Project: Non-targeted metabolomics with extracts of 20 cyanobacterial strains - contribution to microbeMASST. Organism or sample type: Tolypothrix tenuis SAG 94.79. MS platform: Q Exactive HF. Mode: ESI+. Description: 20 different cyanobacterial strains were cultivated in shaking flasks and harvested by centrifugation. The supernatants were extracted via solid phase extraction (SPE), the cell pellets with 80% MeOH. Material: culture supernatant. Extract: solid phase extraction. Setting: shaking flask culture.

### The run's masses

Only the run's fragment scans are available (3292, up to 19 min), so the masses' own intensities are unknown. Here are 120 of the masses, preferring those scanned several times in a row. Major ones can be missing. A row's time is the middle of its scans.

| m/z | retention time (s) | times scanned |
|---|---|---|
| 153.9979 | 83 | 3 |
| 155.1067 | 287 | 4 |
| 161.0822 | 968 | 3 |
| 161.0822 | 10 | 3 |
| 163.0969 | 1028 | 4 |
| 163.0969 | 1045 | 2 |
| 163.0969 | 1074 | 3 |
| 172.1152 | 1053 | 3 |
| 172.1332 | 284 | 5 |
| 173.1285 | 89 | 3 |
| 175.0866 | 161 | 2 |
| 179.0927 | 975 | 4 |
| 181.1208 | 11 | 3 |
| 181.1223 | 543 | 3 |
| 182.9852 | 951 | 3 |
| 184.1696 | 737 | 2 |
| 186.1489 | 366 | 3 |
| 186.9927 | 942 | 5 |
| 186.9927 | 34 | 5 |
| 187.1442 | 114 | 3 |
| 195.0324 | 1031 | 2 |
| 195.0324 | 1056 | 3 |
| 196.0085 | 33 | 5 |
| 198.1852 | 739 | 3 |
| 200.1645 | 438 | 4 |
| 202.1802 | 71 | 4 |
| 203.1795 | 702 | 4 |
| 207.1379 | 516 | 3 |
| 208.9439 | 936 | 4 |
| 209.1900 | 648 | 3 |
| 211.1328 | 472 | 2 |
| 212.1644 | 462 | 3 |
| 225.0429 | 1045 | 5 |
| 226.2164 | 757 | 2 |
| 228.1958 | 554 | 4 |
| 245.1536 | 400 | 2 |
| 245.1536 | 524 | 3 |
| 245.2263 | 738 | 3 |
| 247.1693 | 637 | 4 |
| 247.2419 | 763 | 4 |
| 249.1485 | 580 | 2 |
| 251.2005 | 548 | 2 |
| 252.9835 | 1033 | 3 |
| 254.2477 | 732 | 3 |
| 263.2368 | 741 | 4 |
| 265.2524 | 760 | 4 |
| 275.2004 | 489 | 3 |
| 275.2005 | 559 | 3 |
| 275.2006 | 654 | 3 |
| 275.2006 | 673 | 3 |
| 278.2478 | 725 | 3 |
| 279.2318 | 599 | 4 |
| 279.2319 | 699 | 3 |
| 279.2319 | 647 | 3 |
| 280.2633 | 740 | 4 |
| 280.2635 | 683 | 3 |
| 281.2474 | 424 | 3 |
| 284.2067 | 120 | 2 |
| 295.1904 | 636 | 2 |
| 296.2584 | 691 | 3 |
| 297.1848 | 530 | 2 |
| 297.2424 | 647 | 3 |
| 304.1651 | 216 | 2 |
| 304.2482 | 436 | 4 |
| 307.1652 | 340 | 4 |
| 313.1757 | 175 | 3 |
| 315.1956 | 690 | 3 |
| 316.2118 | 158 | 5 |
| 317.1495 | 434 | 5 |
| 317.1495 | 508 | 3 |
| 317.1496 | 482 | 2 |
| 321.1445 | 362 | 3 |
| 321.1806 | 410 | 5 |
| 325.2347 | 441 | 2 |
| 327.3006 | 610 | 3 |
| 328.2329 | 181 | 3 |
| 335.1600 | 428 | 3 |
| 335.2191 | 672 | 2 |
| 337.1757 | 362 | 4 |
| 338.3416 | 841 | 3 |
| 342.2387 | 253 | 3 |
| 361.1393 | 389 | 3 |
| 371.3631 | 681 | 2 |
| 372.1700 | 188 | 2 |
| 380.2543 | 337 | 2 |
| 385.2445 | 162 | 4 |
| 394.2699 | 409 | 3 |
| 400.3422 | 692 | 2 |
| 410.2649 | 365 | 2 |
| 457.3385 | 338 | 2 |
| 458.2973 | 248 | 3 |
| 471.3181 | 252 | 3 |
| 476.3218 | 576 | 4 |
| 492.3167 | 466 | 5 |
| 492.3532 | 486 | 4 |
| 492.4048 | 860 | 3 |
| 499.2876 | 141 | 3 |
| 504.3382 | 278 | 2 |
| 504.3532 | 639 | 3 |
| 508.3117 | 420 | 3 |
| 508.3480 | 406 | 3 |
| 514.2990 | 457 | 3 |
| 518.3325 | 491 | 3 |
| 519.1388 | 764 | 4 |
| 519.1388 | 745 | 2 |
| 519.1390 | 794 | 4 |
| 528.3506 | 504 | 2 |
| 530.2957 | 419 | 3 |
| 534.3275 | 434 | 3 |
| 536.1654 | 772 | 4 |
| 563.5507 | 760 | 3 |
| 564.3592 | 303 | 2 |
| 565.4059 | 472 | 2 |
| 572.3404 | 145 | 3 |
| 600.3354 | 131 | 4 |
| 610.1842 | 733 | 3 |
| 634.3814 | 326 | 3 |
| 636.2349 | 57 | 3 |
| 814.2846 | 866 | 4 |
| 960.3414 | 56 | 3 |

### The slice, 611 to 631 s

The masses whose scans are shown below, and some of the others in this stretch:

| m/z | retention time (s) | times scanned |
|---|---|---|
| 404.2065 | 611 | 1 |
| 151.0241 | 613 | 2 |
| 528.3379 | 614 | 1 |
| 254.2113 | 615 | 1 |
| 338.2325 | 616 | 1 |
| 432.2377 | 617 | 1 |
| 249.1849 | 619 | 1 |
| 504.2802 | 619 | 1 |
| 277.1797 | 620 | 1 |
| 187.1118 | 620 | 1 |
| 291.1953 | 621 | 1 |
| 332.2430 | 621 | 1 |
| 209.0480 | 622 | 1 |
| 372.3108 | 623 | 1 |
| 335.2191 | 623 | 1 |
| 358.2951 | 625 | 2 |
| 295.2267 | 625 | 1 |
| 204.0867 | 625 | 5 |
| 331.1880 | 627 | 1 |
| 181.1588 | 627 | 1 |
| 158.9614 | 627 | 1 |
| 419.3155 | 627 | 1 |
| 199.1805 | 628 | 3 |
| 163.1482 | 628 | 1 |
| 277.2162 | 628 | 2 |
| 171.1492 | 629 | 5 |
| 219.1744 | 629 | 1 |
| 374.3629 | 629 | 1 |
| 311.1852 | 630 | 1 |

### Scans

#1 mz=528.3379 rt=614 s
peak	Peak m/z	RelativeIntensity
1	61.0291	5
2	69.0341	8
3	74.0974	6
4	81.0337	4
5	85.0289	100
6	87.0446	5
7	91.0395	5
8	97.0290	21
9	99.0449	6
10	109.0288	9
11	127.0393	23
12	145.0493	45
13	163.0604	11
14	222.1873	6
Ion formula C24H50NO11+; adduct and structure open. Estimated probability 1.00. Class: Fatty Acyls.
Annotated peaks:
61.0291 = C2H5O2+
69.0341 = C4H5O+
81.0337 = C5H5O+
85.0289 = C4H5O2+
87.0446 = C4H7O2+
91.0395 = C3H7O3+
97.0290 = C5H5O2+
99.0449 = C5H7O2+
109.0288 = C6H5O2+
127.0393 = C6H7O3+
145.0493 = C6H9O4+
163.0604 = C6H11O5+

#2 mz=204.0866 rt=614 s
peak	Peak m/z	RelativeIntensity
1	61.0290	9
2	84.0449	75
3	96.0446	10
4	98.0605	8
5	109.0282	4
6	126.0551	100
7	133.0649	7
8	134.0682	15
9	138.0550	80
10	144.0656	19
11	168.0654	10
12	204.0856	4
N-acetylglucosamine, C8H15NO6, [M+H-H2O]+, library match (level 2). SMILES CC(O)=NC1C(O)OC(CO)C(O)C1O.
Annotated peaks:
61.0290 = C2H5O2+
84.0449 = C4H6NO+
96.0446 = C5H6NO+
98.0605 = C5H8NO+
109.0282 = C6H5O2+
126.0551 = C6H8NO2+ (C2H6O3 lost)
138.0550 = C7H8NO2+
144.0656 = C6H10NO3+ (C2H4O2 lost)
168.0654 = C8H10NO3+ (2 H2O lost)
204.0856 = precursor

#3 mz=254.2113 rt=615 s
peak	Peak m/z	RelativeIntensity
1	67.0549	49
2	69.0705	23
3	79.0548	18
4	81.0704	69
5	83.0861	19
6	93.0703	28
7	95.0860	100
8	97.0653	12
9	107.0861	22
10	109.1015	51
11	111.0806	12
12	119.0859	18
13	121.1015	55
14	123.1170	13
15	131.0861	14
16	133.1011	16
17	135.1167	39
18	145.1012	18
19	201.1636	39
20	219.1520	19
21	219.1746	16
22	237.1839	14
Ion formula C15H28NO2+; adduct and structure open. Estimated probability 1.00.
Annotated peaks:
67.0549 = C5H7+
69.0705 = C5H9+
79.0548 = C6H7+
81.0704 = C6H9+
83.0861 = C6H11+
93.0703 = C7H9+
95.0860 = C7H11+
97.0653 = C6H9O+
107.0861 = C8H11+
109.1015 = C8H13+
111.0806 = C7H11O+
119.0859 = C9H11+
121.1015 = C9H13+
123.1170 = C9H15+
131.0861 = C10H11+
133.1011 = C10H13+
135.1167 = C10H15+
201.1636 = C15H21+ (2 H2O + NH3 lost)
219.1746 = C15H23O+ (H2O + NH3 lost)

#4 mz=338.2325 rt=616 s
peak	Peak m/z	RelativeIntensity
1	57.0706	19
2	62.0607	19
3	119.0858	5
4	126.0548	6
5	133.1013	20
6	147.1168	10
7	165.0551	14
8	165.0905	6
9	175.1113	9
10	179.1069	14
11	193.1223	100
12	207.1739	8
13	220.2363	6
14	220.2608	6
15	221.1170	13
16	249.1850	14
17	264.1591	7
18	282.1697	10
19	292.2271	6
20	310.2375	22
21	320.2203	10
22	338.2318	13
Ion formula C19H32NO4+; adduct and structure open. Estimated probability 0.99.
Annotated peaks:
57.0706 = C4H9+
62.0607 = C2H8NO+
119.0858 = C9H11+
126.0548 = C6H8NO2+
133.1013 = C10H13+
147.1168 = C11H15+
165.0551 = C9H9O3+
165.0905 = C10H13O2+
175.1113 = C12H15O+
179.1069 = C11H15O2+
193.1223 = C12H17O2+
207.1739 = C14H23O+
221.1170 = C13H17O3+
249.1850 = C16H25O2+ (C3H7NO2 lost)
264.1591 = C15H22NO3+ (C4H10O lost)
282.1697 = C15H24NO4+ (C4H8 lost)
292.2271 = C18H30NO2+ (CH2O2 lost)
310.2375 = C18H32NO3+ (CO lost)
338.2318 = precursor

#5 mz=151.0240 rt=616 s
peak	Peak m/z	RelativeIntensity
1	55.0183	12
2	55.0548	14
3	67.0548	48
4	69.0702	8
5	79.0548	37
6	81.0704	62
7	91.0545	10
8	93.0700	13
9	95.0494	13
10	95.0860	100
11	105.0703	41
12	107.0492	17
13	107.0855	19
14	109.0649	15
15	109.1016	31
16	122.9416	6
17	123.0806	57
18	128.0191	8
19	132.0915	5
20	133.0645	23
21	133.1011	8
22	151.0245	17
Unassigned.

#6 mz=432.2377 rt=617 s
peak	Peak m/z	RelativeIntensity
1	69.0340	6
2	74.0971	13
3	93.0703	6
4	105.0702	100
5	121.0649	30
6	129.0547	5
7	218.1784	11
Best ion formula, uncertain: C24H34NO6+. Estimated probability 0.85.
Annotated peaks:
69.0340 = C4H5O+
74.0971 = C4H12N+
93.0703 = C7H9+
105.0702 = C8H9+
121.0649 = C8H9O+
129.0547 = C6H9O3+

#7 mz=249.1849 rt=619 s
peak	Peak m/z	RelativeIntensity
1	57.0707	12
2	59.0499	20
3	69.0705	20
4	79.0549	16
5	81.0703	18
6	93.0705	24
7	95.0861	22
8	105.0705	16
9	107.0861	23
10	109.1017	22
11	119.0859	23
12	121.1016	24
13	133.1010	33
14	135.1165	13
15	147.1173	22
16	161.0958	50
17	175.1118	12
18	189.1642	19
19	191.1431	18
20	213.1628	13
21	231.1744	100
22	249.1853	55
C16H25O2+; most likely C16H24O2 as [M+H]+. No structure assigned. Estimated probability 0.79.
Annotated peaks:
57.0707 = C4H9+
59.0499 = C3H7O+
69.0705 = C5H9+
79.0549 = C6H7+
81.0703 = C6H9+
93.0705 = C7H9+
95.0861 = C7H11+
105.0705 = C8H9+
107.0861 = C8H11+
109.1017 = C8H13+
119.0859 = C9H11+
121.1016 = C9H13+
133.1010 = C10H13+
135.1165 = C10H15+
147.1173 = C11H15+
161.0958 = C11H13O+ (C5H12O lost)
175.1118 = C12H15O+ (C4H10O lost)
189.1642 = C14H21+ (C2H4O2 lost)
191.1431 = C13H19O+ (C3H6O lost)
231.1744 = C16H23O+ (H2O lost)
249.1853 = precursor

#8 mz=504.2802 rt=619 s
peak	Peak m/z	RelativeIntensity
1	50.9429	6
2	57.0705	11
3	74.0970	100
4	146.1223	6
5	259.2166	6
Small ions: 74.0970 C4H12N+. Ranked ion formulas (unconfirmed): C24H42NO10+, score 0.30.

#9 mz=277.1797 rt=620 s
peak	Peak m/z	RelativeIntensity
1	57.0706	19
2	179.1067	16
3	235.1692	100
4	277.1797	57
[M+H]+ of C17H24O3; a weak lead is (2,6-ditert-butyl-4-formylphenyl) acetate, CC(=O)Oc1c(C(C)(C)C)cc(C=O)cc1C(C)(C)C or something close to it. Estimated probability 0.51.
Annotated peaks:
57.0706 = C4H9+
179.1067 = C11H15O2+ (C6H10O lost)
235.1692 = C15H23O2+ (C2H2O lost)
277.1797 = precursor
Candidates for C17H24O3 [M+H]+, with the chance of each:
(2,6-ditert-butyl-4-formylphenyl) acetate, CC(=O)Oc1c(C(C)(C)C)cc(C=O)cc1C(C)(C)C 23%
(2,4-ditert-butyl-6-formylphenyl) acetate, CC(=O)Oc1c(C=O)cc(C(C)(C)C)cc1C(C)(C)C 5%
(3,6-ditert-butyl-2-formylphenyl) acetate, CC(=O)Oc1c(C(C)(C)C)ccc(C(C)(C)C)c1C=O 3%
CC(=O)OC=C1C=C(C(C)(C)C)C(=O)C(C(C)(C)C)=C1 3%
something else 66%

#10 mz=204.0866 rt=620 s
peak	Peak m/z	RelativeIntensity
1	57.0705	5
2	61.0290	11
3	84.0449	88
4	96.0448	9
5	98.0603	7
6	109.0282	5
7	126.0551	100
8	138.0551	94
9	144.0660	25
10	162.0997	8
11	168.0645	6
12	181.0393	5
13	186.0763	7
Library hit: N-acetylglucosamine; C8H15NO6; [M+H-H2O]+; CC(O)=NC1C(O)OC(CO)C(O)C1O.
Annotated peaks:
61.0290 = C2H5O2+
84.0449 = C4H6NO+
96.0448 = C5H6NO+
98.0603 = C5H8NO+
109.0282 = C6H5O2+
126.0551 = C6H8NO2+ (C2H6O3 lost)
138.0551 = C7H8NO2+
144.0660 = C6H10NO3+ (C2H4O2 lost)
186.0763 = C8H12NO4+ (H2O lost)

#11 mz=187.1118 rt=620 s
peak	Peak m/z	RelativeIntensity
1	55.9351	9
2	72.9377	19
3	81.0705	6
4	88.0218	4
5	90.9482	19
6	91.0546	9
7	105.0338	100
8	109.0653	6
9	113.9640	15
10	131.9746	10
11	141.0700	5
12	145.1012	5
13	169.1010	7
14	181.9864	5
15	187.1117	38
Best ion formula, uncertain: C13H15O+. This spectrum alone may not be enough to confirm it. Estimated probability 0.83.
Annotated peaks:
81.0705 = C6H9+
91.0546 = C7H7+ (C6H8O lost)
105.0338 = C7H5O+ (C6H10 lost)
109.0653 = C7H9O+ (C6H6 lost)
141.0700 = C11H9+ (C2H6O lost)
145.1012 = C11H13+ (C2H2O lost)
169.1010 = C13H13+ (H2O lost)
187.1117 = precursor

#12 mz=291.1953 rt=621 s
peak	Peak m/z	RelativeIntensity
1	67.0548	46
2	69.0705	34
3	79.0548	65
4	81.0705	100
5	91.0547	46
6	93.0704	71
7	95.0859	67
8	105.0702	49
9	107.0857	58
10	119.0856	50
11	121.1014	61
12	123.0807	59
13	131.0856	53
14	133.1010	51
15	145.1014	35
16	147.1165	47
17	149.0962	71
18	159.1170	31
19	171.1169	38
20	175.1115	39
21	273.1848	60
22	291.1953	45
Level 3: related to FA 18:4;O, with -H2 (-2.0157 Da). That gives C18H26O3 ([M+H]+). Most simply two fewer hydrogens (one more ring or double bond), position undetermined. The link is tentative.
Annotated peaks:
67.0548 = C5H7+
69.0705 = C5H9+
79.0548 = C6H7+
81.0705 = C6H9+
91.0547 = C7H7+
93.0704 = C7H9+
95.0859 = C7H11+
105.0702 = C8H9+
107.0857 = C8H11+
119.0856 = C9H11+
121.1014 = C9H13+
123.0807 = C8H11O+
131.0856 = C10H11+
133.1010 = C10H13+
145.1014 = C11H13+
147.1165 = C11H15+
149.0962 = C10H13O+
159.1170 = C12H15+
171.1169 = C13H15+
175.1115 = C12H15O+
273.1848 = C18H25O2+ (H2O lost)
291.1953 = precursor

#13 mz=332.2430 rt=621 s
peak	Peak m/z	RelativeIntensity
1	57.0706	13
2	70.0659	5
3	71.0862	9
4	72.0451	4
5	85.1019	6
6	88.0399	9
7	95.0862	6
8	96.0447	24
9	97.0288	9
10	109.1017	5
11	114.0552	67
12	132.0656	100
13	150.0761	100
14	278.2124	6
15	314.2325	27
C17H34NO5+; most likely C17H33NO5 as [M+H]+. No structure assigned. Estimated probability 0.91.
Annotated peaks:
57.0706 = C4H9+
70.0659 = C4H8N+
71.0862 = C5H11+
72.0451 = C3H6NO+
85.1019 = C6H13+
88.0399 = C3H6NO2+
95.0862 = C7H11+
96.0447 = C5H6NO+
97.0288 = C5H5O2+
109.1017 = C8H13+
114.0552 = C5H8NO2+
132.0656 = C5H10NO3+
150.0761 = C5H12NO4+
278.2124 = C17H28NO2+ (3 H2O lost)
314.2325 = C17H32NO4+ (H2O lost)

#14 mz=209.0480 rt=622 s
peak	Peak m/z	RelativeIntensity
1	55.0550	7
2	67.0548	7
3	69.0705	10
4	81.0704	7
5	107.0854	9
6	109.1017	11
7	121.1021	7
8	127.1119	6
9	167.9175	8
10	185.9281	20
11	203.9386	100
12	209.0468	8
Likely inorganic or metal-containing ion. This scan alone may not settle the call. Estimated probability 0.78.

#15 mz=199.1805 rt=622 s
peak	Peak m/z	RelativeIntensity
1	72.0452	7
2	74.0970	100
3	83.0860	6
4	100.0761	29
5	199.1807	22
C11H23N2O+; most likely C11H22N2O as [M+H]+. No structure assigned. Estimated probability 0.96. Class: Organic carbonic acids and derivatives.
Annotated peaks:
72.0452 = C3H6NO+
74.0970 = C4H12N+
83.0860 = C6H11+
100.0761 = C5H10NO+ (C6H13N lost)
199.1807 = precursor
Candidates for C11H22N2O [M+H]+, with the chance of each:
3-cyclohexyl-1,1-diethylurea, CCN(CC)C(=O)NC1CCCCC1 20%
something else 80%

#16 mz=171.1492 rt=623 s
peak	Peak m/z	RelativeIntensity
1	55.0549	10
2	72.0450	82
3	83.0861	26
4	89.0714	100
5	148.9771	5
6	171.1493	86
C9H19N2O+; most likely C9H18N2O as [M+H]+. No structure assigned. Estimated probability 0.90.
Annotated peaks:
55.0549 = C4H7+
72.0450 = C3H6NO+ (C6H13N lost)
83.0861 = C6H11+ (C3H8N2O lost)
89.0714 = C3H9N2O+ (C6H10 lost)
171.1493 = precursor
Candidates for C9H18N2O [M+H]+, with the chance of each:
3-Cyclohexyl-1,1-dimethylurea, CN(C)C(=O)NC1CCCCC1 28%
something else 72%

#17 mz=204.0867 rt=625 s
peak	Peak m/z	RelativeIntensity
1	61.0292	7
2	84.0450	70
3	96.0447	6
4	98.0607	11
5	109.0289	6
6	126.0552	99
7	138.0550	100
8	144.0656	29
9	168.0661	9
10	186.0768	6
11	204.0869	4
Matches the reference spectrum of N-acetylglucosamine. Formula C8H15NO6, ion [M+H-H2O]+, structure CC(O)=NC1C(O)OC(CO)C(O)C1O.
Annotated peaks:
61.0292 = C2H5O2+
84.0450 = C4H6NO+
96.0447 = C5H6NO+
98.0607 = C5H8NO+
109.0289 = C6H5O2+
126.0552 = C6H8NO2+ (C2H6O3 lost)
138.0550 = C7H8NO2+
144.0656 = C6H10NO3+ (C2H4O2 lost)
168.0661 = C8H10NO3+ (2 H2O lost)
186.0768 = C8H12NO4+ (H2O lost)
204.0869 = precursor

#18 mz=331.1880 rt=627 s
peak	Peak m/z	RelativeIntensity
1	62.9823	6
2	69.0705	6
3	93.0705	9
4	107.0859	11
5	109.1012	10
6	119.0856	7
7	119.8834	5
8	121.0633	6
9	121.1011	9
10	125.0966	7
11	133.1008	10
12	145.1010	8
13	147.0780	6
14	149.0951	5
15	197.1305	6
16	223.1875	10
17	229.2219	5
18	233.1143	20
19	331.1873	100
Best ion formula, uncertain: C18H28NaO4+. Estimated probability 0.54.
Annotated peaks:
69.0705 = C5H9+
93.0705 = C7H9+
107.0859 = C8H11+
109.1012 = C8H13+
119.0856 = C9H11+
121.0633 = C6H10NaO+
121.1011 = C9H13+
125.0966 = C8H13O+
133.1008 = C10H13+
145.1010 = C11H13+
147.0780 = C8H12NaO+
331.1873 = precursor

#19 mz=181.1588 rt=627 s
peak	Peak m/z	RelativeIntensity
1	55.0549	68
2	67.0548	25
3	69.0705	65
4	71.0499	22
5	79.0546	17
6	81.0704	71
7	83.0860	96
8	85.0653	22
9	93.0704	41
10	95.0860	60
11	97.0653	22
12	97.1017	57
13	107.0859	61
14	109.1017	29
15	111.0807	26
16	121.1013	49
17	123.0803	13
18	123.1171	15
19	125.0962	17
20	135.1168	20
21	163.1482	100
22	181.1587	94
Ion formula C12H21O+; adduct and structure open. Estimated probability 1.00.
Annotated peaks:
55.0549 = C4H7+
67.0548 = C5H7+
69.0705 = C5H9+
71.0499 = C4H7O+
79.0546 = C6H7+
81.0704 = C6H9+
83.0860 = C6H11+ (C6H10O lost)
85.0653 = C5H9O+ (C7H12 lost)
93.0704 = C7H9+ (C5H12O lost)
95.0860 = C7H11+ (C5H10O lost)
97.0653 = C6H9O+ (C6H12 lost)
97.1017 = C7H13+ (C5H8O lost)
107.0859 = C8H11+ (C4H10O lost)
109.1017 = C8H13+ (C4H8O lost)
111.0807 = C7H11O+ (C5H10 lost)
121.1013 = C9H13+ (C3H8O lost)
123.0803 = C8H11O+ (C4H10 lost)
123.1171 = C9H15+ (C3H6O lost)
125.0962 = C8H13O+ (C4H8 lost)
135.1168 = C10H15+ (C2H6O lost)
163.1482 = C12H19+ (H2O lost)
181.1587 = precursor

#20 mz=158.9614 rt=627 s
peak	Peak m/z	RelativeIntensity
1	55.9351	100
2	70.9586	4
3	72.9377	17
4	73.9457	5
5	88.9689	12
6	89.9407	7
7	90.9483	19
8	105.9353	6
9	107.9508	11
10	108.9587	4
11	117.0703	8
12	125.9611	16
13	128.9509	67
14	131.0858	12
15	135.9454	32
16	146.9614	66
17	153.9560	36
Likely salt cluster ion. Estimated probability 0.80.

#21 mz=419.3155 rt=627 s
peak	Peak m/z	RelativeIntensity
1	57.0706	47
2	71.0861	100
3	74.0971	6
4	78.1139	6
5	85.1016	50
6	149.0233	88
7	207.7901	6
Ranked ion formulas (unconfirmed): C26H43O4+, score 0.81. Top candidate: [M+H]+ of C26H42O4. Under C26H43O4+: fragment formulas: 149.0233 C8H5O3+, 85.1016 C6H13+, 71.0861 C5H11+, 57.0706 C4H9+. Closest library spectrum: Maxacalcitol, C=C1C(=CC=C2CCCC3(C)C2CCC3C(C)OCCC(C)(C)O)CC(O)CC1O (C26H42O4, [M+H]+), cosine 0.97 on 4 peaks; too weak to name it.

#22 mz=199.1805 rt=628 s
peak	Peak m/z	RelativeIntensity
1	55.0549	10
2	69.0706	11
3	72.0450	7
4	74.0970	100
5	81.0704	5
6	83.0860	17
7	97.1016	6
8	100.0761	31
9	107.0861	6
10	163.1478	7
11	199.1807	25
C11H23N2O+; most likely C11H22N2O as [M+H]+. No structure assigned. Estimated probability 0.96. Class: Organic carbonic acids and derivatives.
Annotated peaks:
55.0549 = C4H7+
69.0706 = C5H9+
72.0450 = C3H6NO+
74.0970 = C4H12N+
81.0704 = C6H9+
83.0860 = C6H11+
97.1016 = C7H13+
100.0761 = C5H10NO+ (C6H13N lost)
107.0861 = C8H11+
199.1807 = precursor
Candidates for C11H22N2O [M+H]+, with the chance of each:
3-cyclohexyl-1,1-diethylurea, CCN(CC)C(=O)NC1CCCCC1 17%
something else 83%

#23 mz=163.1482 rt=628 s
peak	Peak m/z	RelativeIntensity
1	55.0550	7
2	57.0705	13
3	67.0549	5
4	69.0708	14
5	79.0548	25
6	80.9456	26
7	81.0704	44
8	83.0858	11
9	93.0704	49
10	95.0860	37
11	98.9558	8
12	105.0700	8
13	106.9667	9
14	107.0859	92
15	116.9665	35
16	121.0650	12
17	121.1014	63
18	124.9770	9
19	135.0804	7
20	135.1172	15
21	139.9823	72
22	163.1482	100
Ion formula C12H19+; adduct and structure open. Estimated probability 0.96.
Annotated peaks:
55.0550 = C4H7+
57.0705 = C4H9+
67.0549 = C5H7+ (C7H12 lost)
69.0708 = C5H9+ (C7H10 lost)
79.0548 = C6H7+ (C6H12 lost)
81.0704 = C6H9+ (C6H10 lost)
83.0858 = C6H11+ (C6H8 lost)
93.0704 = C7H9+ (C5H10 lost)
95.0860 = C7H11+ (C5H8 lost)
105.0700 = C8H9+ (C4H10 lost)
107.0859 = C8H11+ (C4H8 lost)
121.1014 = C9H13+ (C3H6 lost)
135.1172 = C10H15+ (C2H4 lost)
163.1482 = precursor

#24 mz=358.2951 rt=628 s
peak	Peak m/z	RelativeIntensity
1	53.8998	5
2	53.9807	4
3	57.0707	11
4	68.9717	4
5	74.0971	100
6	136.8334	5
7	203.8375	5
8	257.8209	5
Best ion formula, uncertain: C20H40NO4+. Estimated probability 0.88.
Annotated peaks:
57.0707 = C4H9+
74.0971 = C4H12N+

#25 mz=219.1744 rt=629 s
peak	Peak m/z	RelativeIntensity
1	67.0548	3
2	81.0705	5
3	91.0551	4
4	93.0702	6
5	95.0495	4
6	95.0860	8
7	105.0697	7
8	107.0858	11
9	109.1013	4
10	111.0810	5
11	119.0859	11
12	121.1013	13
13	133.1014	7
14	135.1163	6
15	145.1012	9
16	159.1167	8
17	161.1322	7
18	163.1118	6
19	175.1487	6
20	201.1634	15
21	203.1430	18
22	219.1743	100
Ion formula C15H23O+; adduct and structure open. Estimated probability 0.99.
Annotated peaks:
67.0548 = C5H7+
81.0705 = C6H9+
91.0551 = C7H7+
93.0702 = C7H9+
95.0495 = C6H7O+
95.0860 = C7H11+
105.0697 = C8H9+
107.0858 = C8H11+
109.1013 = C8H13+
111.0810 = C7H11O+
119.0859 = C9H11+
121.1013 = C9H13+ (C6H10O lost)
133.1014 = C10H13+ (C5H10O lost)
135.1163 = C10H15+ (C5H8O lost)
145.1012 = C11H13+ (C4H10O lost)
159.1167 = C12H15+ (C3H8O lost)
161.1322 = C12H17+ (C3H6O lost)
163.1118 = C11H15O+ (C4H8 lost)
175.1487 = C13H19+ (C2H4O lost)
201.1634 = C15H21+ (H2O lost)
203.1430 = C14H19O+ (CH4 lost)
219.1743 = precursor

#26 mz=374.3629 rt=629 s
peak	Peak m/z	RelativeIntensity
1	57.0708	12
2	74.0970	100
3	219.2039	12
Best ion formula, uncertain: C22H48NO3+. Estimated probability 0.82.
Annotated peaks:
57.0708 = C4H9+
74.0970 = C4H12N+

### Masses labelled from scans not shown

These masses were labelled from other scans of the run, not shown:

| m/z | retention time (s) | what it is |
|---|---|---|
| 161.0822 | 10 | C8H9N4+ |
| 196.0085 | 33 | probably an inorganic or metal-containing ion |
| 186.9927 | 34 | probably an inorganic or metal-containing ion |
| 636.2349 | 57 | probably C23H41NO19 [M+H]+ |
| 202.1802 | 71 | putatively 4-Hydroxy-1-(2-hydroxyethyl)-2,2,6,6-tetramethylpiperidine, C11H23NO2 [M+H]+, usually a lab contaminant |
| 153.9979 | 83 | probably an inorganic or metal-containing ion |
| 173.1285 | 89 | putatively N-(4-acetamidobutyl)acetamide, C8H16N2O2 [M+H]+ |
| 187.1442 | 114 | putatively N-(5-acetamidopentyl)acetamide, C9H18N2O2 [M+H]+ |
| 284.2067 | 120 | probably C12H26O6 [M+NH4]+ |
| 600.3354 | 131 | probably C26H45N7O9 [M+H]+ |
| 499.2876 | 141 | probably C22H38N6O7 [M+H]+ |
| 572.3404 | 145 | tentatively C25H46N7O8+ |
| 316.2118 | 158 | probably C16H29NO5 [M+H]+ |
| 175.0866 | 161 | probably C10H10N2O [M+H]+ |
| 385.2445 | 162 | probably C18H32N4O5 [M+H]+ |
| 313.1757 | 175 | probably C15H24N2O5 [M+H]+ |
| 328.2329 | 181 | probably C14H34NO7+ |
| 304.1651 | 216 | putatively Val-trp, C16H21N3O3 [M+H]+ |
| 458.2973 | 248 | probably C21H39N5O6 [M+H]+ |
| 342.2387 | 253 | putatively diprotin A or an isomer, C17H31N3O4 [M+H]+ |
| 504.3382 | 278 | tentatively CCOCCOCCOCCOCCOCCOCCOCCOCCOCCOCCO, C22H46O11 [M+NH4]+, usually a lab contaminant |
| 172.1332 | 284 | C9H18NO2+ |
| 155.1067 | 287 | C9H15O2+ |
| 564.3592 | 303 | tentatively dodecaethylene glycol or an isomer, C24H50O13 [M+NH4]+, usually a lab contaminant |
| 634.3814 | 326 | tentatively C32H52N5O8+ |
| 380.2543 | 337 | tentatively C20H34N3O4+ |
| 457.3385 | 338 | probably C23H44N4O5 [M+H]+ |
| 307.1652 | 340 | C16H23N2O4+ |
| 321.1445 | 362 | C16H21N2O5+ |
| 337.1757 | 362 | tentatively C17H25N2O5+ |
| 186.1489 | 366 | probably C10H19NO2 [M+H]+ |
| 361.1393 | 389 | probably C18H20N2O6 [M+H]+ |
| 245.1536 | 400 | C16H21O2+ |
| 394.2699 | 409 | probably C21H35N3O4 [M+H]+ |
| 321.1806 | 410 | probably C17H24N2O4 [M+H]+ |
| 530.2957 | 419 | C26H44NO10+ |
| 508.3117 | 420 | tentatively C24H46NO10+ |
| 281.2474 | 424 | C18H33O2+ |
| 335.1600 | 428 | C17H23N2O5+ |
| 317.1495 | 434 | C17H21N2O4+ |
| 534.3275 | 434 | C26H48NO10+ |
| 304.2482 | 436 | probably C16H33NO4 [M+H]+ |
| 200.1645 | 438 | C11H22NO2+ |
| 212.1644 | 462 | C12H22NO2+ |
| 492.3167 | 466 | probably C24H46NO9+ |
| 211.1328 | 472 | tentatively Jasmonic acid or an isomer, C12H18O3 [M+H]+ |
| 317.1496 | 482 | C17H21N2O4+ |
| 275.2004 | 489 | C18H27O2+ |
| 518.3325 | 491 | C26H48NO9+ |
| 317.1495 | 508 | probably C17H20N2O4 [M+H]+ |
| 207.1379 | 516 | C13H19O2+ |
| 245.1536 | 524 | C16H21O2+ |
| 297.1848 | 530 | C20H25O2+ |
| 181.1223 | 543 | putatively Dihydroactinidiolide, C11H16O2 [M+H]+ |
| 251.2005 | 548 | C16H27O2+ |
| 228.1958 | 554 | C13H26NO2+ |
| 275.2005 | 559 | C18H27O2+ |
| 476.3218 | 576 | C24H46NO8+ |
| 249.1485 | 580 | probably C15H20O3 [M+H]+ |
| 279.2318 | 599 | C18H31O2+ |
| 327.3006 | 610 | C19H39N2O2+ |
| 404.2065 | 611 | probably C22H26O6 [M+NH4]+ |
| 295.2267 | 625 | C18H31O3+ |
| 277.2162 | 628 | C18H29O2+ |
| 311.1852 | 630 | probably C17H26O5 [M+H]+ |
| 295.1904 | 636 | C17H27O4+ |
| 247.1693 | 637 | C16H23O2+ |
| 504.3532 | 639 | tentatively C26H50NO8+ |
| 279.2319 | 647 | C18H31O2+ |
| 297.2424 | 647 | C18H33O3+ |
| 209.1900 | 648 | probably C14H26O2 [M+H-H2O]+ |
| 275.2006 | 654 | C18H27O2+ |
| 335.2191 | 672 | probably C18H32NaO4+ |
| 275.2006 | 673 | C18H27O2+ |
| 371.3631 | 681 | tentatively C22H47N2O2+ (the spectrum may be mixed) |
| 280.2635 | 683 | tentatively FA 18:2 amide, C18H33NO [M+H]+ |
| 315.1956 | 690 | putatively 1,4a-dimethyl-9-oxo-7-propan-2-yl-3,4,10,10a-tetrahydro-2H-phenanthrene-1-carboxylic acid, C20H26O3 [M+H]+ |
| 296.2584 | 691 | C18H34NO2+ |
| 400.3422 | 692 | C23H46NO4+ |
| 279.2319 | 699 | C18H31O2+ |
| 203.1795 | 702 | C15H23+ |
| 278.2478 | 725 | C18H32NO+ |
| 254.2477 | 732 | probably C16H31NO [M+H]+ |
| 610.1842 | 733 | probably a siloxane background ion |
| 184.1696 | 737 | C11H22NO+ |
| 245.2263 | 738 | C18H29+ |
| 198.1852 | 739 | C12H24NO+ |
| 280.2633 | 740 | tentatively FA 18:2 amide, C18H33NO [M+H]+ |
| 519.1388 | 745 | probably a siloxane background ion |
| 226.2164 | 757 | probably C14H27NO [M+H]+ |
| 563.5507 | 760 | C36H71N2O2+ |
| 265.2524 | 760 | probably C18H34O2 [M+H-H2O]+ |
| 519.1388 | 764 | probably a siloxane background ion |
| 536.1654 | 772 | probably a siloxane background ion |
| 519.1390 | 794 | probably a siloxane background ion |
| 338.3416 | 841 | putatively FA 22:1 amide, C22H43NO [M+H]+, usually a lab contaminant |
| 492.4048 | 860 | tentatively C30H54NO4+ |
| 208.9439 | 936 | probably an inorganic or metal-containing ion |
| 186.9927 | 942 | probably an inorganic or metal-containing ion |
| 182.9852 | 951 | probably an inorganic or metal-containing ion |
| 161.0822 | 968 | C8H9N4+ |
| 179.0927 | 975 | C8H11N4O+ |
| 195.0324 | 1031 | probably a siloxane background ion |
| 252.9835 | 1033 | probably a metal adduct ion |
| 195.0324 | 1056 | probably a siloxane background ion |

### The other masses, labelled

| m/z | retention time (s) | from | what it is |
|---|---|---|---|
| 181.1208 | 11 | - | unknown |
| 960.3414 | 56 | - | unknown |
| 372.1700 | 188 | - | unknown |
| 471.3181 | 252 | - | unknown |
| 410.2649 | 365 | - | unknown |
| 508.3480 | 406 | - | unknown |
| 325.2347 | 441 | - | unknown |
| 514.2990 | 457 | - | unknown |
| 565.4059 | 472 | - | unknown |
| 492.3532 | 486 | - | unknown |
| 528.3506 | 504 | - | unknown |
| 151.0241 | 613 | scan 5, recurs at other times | unknown (perhaps background, or a peak's tail) |
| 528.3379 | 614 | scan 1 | C24H50NO11+ |
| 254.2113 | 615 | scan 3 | C15H28NO2+ |
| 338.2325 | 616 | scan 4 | C19H32NO4+ |
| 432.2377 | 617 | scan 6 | tentatively C24H34NO6+ |
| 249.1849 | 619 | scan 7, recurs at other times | probably C16H24O2 [M+H]+ (perhaps background, or a peak's tail) |
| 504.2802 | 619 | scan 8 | unknown |
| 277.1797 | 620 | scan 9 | tentatively (2,6-ditert-butyl-4-formylphenyl) acetate or an isomer, C17H24O3 [M+H]+, usually a lab contaminant |
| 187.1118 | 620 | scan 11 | tentatively C13H15O+ |
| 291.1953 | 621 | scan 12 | probably C18H26O3 [M+H]+ |
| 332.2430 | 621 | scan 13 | probably C17H33NO5 [M+H]+ |
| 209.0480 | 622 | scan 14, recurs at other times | probably an inorganic or metal-containing ion (perhaps background, or a peak's tail) |
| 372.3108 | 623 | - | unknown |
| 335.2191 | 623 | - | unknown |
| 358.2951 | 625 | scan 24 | tentatively C20H40NO4+ |
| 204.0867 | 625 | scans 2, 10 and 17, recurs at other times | putatively N-acetylglucosamine, C8H15NO6 [M+H-H2O]+ (perhaps background, or a peak's tail) |
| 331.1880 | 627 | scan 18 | tentatively C18H28NaO4+ |
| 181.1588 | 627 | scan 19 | C12H21O+ |
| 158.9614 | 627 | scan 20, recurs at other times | probably a salt cluster ion (perhaps background, or a peak's tail) |
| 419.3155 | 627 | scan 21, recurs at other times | unknown (perhaps background, or a peak's tail) |
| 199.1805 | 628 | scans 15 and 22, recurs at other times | probably C11H22N2O [M+H]+ (perhaps background, or a peak's tail) |
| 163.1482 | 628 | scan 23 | C12H19+ |
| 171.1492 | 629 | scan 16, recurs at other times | probably C9H18N2O [M+H]+ (perhaps background, or a peak's tail) |
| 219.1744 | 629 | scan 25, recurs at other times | C15H23O+ (perhaps background, or a peak's tail) |
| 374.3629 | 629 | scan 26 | tentatively C22H48NO3+ |
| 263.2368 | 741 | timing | probably [M+H-NH3]+ of the molecule that gives 280.2633 (tentatively FA 18:2 amide) |
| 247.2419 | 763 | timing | probably [M+H-2H2O]+ of the molecule that gives 265.2524 (C18H34O2) |
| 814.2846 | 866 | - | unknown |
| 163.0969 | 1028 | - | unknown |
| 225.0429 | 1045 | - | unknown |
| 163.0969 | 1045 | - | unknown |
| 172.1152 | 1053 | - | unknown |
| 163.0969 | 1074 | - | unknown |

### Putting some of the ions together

- At 740 s, 2 masses probably come from one molecule, tentatively FA 18:2 amide (C18H33NO): 280.2633 [M+H]+ and 263.2368 [M+H-NH3]+.
- At 760 s, 2 masses probably come from one molecule, C18H34O2: 265.2524 [M+H-H2O]+ and 247.2419 [M+H-2H2O]+.